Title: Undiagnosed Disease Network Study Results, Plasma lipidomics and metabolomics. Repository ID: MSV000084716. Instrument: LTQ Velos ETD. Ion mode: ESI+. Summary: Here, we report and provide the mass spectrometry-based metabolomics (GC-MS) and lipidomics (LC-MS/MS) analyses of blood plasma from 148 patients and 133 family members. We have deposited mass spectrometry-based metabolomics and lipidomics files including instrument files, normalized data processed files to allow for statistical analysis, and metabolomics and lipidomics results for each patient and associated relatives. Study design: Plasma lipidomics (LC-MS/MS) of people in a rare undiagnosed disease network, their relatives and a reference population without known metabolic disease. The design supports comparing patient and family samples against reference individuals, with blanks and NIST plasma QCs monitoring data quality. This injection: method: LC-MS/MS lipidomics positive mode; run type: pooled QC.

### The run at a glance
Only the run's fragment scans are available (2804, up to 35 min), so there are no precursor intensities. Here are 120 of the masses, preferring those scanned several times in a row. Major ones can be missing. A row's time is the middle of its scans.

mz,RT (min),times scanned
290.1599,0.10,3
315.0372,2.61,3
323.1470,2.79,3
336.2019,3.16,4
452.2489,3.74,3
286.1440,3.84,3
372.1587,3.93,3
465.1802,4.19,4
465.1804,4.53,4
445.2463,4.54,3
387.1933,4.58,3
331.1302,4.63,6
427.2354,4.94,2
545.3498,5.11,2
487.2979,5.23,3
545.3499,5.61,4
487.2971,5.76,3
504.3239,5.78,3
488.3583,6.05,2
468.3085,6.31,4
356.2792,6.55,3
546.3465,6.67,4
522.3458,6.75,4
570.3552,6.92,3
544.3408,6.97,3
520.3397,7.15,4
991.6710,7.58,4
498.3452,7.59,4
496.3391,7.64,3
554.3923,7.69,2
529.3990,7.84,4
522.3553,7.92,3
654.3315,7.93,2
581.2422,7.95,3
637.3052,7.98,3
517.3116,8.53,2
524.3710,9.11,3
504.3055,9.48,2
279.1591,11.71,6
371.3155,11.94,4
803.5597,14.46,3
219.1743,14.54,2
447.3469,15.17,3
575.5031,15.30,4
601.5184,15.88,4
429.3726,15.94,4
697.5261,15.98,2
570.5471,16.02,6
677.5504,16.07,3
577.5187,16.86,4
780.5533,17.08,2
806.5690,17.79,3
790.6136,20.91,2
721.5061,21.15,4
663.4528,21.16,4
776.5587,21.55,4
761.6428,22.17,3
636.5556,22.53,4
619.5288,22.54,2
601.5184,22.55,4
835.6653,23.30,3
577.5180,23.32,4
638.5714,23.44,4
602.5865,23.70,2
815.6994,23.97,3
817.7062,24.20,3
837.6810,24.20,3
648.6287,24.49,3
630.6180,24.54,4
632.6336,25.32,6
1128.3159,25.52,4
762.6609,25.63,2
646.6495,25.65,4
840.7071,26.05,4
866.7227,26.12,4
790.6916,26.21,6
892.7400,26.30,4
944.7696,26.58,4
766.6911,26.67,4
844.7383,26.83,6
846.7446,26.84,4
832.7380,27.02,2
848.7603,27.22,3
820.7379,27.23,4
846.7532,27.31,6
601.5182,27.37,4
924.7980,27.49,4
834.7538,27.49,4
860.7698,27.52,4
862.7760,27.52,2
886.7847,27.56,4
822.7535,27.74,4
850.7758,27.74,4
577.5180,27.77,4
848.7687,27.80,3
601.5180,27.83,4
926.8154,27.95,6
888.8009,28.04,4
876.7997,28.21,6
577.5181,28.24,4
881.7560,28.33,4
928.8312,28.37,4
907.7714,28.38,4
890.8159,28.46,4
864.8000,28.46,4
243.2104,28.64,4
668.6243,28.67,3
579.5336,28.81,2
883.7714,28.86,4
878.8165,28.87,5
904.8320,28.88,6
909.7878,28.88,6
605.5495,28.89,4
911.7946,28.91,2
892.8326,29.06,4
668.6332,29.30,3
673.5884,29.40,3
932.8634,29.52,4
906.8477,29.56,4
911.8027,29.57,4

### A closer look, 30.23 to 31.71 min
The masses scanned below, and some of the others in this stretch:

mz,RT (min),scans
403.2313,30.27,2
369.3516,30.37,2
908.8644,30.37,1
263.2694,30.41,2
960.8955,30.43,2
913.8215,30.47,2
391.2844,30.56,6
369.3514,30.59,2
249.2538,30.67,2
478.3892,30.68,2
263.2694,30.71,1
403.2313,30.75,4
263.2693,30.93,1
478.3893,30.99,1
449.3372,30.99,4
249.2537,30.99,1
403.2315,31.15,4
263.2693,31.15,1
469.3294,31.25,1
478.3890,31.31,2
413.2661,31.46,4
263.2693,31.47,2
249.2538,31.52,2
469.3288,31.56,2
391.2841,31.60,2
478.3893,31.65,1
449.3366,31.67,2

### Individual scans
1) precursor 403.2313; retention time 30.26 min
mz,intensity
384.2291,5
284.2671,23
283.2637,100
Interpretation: Tentative formulas, best first: C20H35O8+, score 0.12.

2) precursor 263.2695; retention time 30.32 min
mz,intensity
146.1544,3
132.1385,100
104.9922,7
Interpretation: Best ion formula, uncertain: C14H35N2O2+.
Assigned peaks:
- 132.1385 C7H18NO+

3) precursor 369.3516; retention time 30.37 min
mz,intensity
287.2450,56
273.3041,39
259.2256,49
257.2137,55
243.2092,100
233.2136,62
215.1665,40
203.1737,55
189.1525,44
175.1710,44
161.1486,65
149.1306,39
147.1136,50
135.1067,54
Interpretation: Best ion formula, uncertain: C27H45+. This scan alone may not settle the call. Some main peaks are unassigned, so the spectrum may be mixed.

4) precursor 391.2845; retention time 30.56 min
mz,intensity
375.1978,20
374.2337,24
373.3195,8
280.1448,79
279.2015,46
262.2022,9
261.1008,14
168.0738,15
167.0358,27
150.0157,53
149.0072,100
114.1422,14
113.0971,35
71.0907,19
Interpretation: Best ion formula, uncertain: C24H39O4+. Some main peaks are unassigned, so the spectrum may be mixed.

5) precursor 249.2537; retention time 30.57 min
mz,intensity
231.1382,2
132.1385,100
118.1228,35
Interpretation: Low-mass fragments fit 132.1385 C7H18NO+, 118.1228 C6H16NO+.

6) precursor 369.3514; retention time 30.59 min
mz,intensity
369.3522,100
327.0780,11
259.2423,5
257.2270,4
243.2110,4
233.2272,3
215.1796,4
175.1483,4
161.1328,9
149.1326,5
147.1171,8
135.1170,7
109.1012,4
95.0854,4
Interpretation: Tentatively Cholesterol, CC(C)CCCC(C)C1CCC2C3CC=C4CC(O)CCC4(C)C3CCC12C (C27H46O, [M+H-H2O]+).
Assigned peaks:
- 95.0854 C7H11+
- 109.1012 C8H13+
- 135.1170 C10H15+
- 147.1171 C11H15+
- 149.1326 C11H17+
- 161.1328 C12H17+
- 175.1483 C13H19+
- 215.1796 C16H23+
- 233.2272 C17H29+
- 243.2110 C18H27+
- 257.2270 C19H29+
- 259.2423 C19H31+
- 369.3522 C27H45+ precursor
Chance of each structure for C27H46O [M+H-H2O]+:
- Cholesterol, CC(C)CCCC(C)C1CCC2C3CC=C4CC(O)CCC4(C)C3CCC12C: 0.60
- none of these: 0.40

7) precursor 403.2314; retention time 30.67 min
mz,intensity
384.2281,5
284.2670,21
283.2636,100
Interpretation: Best ion formula, uncertain: C20H35O8+. This scan alone may not settle the call.

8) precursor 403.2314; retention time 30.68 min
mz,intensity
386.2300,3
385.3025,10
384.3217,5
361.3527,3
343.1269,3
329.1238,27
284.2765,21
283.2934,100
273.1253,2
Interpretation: Best ion formula, uncertain: C20H35O8+. This scan alone may not settle the call. Some main peaks are unassigned, so the spectrum may be mixed.

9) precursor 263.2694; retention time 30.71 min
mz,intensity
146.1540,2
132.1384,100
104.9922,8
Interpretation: Best ion formula, uncertain: C14H35N2O2+.
Assigned peaks:
- 132.1384 C7H18NO+

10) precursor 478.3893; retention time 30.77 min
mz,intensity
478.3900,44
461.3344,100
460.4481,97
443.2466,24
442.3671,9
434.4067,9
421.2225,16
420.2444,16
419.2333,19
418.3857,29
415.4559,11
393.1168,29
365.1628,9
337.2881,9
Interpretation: Best ion formula, uncertain: C29H52NO4+. This scan alone may not settle the call. Some main peaks are unassigned, so the spectrum may be mixed.

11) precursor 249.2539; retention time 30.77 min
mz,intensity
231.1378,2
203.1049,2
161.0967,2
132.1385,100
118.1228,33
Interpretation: Low-mass fragments fit 132.1385 C7H18NO+, 118.1228 C6H16NO+.

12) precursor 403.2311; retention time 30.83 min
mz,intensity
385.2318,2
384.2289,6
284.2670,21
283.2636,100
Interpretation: Best ion formula, uncertain: C20H35O8+. This scan alone may not settle the call.

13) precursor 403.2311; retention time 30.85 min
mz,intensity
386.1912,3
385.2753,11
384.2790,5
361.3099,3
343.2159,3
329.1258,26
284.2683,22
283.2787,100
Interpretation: Best ion formula, uncertain: C20H35O8+. This scan alone may not settle the call. Some main peaks are unassigned, so the spectrum may be mixed.

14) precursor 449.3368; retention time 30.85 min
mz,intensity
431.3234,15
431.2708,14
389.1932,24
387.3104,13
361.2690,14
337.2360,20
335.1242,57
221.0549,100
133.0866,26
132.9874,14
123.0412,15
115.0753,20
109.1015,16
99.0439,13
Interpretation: Best ion formula, uncertain: C26H45N2O4+.

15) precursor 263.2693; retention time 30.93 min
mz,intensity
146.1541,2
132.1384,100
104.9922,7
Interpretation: Best ion formula, uncertain: C14H35N2O2+.
Assigned peaks:
- 132.1384 C7H18NO+

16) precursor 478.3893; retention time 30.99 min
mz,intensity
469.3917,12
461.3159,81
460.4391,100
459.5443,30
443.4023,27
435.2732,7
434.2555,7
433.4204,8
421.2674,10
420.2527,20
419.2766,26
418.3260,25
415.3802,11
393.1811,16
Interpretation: Best ion formula, uncertain: C29H52NO4+. Some main peaks are unassigned, so the spectrum may be mixed.

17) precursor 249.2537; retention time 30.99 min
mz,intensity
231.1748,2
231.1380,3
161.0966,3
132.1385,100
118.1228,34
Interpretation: Low-mass fragments fit 132.1385 C7H18NO+, 118.1228 C6H16NO+.

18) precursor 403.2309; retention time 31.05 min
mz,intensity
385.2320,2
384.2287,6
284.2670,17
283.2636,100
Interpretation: Best ion formula, uncertain: C20H35O8+. This scan alone may not settle the call.

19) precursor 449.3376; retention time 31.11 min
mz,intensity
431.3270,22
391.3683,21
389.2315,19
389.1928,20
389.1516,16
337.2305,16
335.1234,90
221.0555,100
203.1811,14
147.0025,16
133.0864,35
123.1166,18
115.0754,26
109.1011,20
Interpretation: Best ion formula, uncertain: C26H45N2O4+.

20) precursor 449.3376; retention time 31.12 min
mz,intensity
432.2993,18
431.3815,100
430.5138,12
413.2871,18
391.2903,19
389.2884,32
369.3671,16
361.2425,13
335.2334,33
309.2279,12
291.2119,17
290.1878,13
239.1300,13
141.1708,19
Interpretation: Best ion formula, uncertain: C26H45N2O4+. This scan alone may not settle the call. Some main peaks are unassigned, so the spectrum may be mixed.

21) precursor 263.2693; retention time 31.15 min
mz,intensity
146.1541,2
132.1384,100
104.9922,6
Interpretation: Best ion formula, uncertain: C14H35N2O2+.
Assigned peaks:
- 132.1384 C7H18NO+

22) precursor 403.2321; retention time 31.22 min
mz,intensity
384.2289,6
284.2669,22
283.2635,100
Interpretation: Best ion formula, uncertain: C20H35O8+.

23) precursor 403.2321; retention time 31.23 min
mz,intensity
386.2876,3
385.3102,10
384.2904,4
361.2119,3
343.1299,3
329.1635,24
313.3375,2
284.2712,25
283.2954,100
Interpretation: Best ion formula, uncertain: C20H35O8+. This scan alone may not settle the call. Some main peaks are unassigned, so the spectrum may be mixed.

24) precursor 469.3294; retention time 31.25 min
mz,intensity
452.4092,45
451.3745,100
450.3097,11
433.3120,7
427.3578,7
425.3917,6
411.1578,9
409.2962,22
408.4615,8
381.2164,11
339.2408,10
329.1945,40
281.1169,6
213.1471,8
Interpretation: Best ion formula, uncertain: C28H46NaO4+. Another ion of the same compound would help confirm this.

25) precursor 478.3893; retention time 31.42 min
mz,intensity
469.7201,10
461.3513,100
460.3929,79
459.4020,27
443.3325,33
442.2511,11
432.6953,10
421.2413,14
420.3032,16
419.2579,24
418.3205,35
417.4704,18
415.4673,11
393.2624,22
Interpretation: Best ion formula, uncertain: C29H52NO4+. Some main peaks are unassigned, so the spectrum may be mixed.

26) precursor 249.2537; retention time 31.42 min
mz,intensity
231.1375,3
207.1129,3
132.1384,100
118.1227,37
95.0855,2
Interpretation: Low-mass fragments fit 132.1384 C7H18NO+, 118.1227 C6H16NO+.

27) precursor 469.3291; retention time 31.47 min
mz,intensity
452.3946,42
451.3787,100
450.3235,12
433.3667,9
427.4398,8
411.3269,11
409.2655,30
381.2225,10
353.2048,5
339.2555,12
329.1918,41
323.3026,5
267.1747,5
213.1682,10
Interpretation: Best ion formula, uncertain: C28H46NaO4+. Another ion of the same compound would help confirm this.

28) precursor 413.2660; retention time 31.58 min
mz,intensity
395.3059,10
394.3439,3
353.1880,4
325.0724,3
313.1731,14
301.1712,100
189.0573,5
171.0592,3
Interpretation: The ion is C24H38NaO4+. Another ion of the same compound would help confirm this.

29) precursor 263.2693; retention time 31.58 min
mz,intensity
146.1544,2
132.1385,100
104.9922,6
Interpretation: Best ion formula, uncertain: C14H35N2O2+.
Assigned peaks:
- 132.1385 C7H18NO+

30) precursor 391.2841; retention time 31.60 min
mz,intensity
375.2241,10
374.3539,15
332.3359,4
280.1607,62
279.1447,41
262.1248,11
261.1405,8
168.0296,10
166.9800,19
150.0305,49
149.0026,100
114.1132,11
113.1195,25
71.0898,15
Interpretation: Best ion formula, uncertain: C24H39O4+. Some main peaks are unassigned, so the spectrum may be mixed.

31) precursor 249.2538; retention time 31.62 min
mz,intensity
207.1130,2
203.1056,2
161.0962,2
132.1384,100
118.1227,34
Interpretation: Low-mass fragments fit 132.1384 C7H18NO+, 118.1227 C6H16NO+.

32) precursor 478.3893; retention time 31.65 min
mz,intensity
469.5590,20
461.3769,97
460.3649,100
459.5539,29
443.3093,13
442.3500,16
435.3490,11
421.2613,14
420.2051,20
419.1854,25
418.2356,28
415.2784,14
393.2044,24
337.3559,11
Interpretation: Best ion formula, uncertain: C29H52NO4+. This scan alone may not settle the call. Some main peaks are unassigned, so the spectrum may be mixed.

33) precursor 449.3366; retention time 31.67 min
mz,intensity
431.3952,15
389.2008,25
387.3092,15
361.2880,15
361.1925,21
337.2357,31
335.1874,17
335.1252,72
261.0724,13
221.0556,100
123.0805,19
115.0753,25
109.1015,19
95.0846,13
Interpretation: Best ion formula, uncertain: C26H45N2O4+. This scan alone may not settle the call.

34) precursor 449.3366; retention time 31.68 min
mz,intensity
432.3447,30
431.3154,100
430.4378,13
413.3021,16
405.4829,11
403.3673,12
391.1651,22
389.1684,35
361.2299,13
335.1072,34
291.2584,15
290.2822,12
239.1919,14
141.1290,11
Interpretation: Best ion formula, uncertain: C26H45N2O4+. This scan alone may not settle the call. Some main peaks are unassigned, so the spectrum may be mixed.

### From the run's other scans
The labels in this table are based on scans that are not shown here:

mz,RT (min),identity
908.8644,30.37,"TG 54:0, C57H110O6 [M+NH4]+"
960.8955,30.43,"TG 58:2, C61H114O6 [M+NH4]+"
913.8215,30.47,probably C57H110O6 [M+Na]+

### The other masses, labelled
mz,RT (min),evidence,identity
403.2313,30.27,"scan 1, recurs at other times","unknown (perhaps background, or a peak's tail)"
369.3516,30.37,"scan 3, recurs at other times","tentatively C27H45+ (the spectrum may be mixed) (perhaps background, or a peak's tail)"
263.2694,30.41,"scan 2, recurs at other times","tentatively C14H35N2O2+ (perhaps background, or a peak's tail)"
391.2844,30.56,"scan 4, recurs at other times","tentatively C24H39O4+ (the spectrum may be mixed) (perhaps background, or a peak's tail)"
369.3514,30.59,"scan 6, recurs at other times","tentatively Cholesterol, C27H46O [M+H-H2O]+ (perhaps background, or a peak's tail)"
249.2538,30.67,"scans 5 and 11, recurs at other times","unknown (perhaps background, or a peak's tail)"
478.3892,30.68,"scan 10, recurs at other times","tentatively C29H52NO4+ (the spectrum may be mixed) (perhaps background, or a peak's tail)"
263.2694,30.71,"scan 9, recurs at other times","tentatively C14H35N2O2+ (perhaps background, or a peak's tail)"
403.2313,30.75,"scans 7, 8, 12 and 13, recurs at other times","tentatively C20H35O8+ (perhaps background, or a peak's tail)"
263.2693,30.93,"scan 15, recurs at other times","tentatively C14H35N2O2+ (perhaps background, or a peak's tail)"
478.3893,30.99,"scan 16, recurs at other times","tentatively C29H52NO4+ (the spectrum may be mixed) (perhaps background, or a peak's tail)"
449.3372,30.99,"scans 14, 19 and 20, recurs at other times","tentatively C26H45N2O4+ (perhaps background, or a peak's tail)"
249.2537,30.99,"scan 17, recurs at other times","unknown (perhaps background, or a peak's tail)"
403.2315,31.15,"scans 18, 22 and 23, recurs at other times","tentatively C20H35O8+ (perhaps background, or a peak's tail)"
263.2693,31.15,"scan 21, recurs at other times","tentatively C14H35N2O2+ (perhaps background, or a peak's tail)"
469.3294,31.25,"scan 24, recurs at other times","tentatively C28H46NaO4+ (perhaps background, or a peak's tail)"
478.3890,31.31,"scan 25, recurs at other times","tentatively C29H52NO4+ (the spectrum may be mixed) (perhaps background, or a peak's tail)"
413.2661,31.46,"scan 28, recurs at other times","probably C24H38NaO4+ (perhaps background, or a peak's tail)"
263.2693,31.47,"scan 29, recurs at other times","tentatively C14H35N2O2+ (perhaps background, or a peak's tail)"
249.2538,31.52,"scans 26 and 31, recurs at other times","unknown (perhaps background, or a peak's tail)"
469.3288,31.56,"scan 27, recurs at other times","tentatively C28H46NaO4+ (perhaps background, or a peak's tail)"
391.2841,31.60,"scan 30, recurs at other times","tentatively C24H39O4+ (the spectrum may be mixed) (perhaps background, or a peak's tail)"
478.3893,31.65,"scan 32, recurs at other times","tentatively C29H52NO4+ (the spectrum may be mixed) (perhaps background, or a peak's tail)"
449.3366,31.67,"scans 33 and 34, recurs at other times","tentatively C26H45N2O4+ (perhaps background, or a peak's tail)"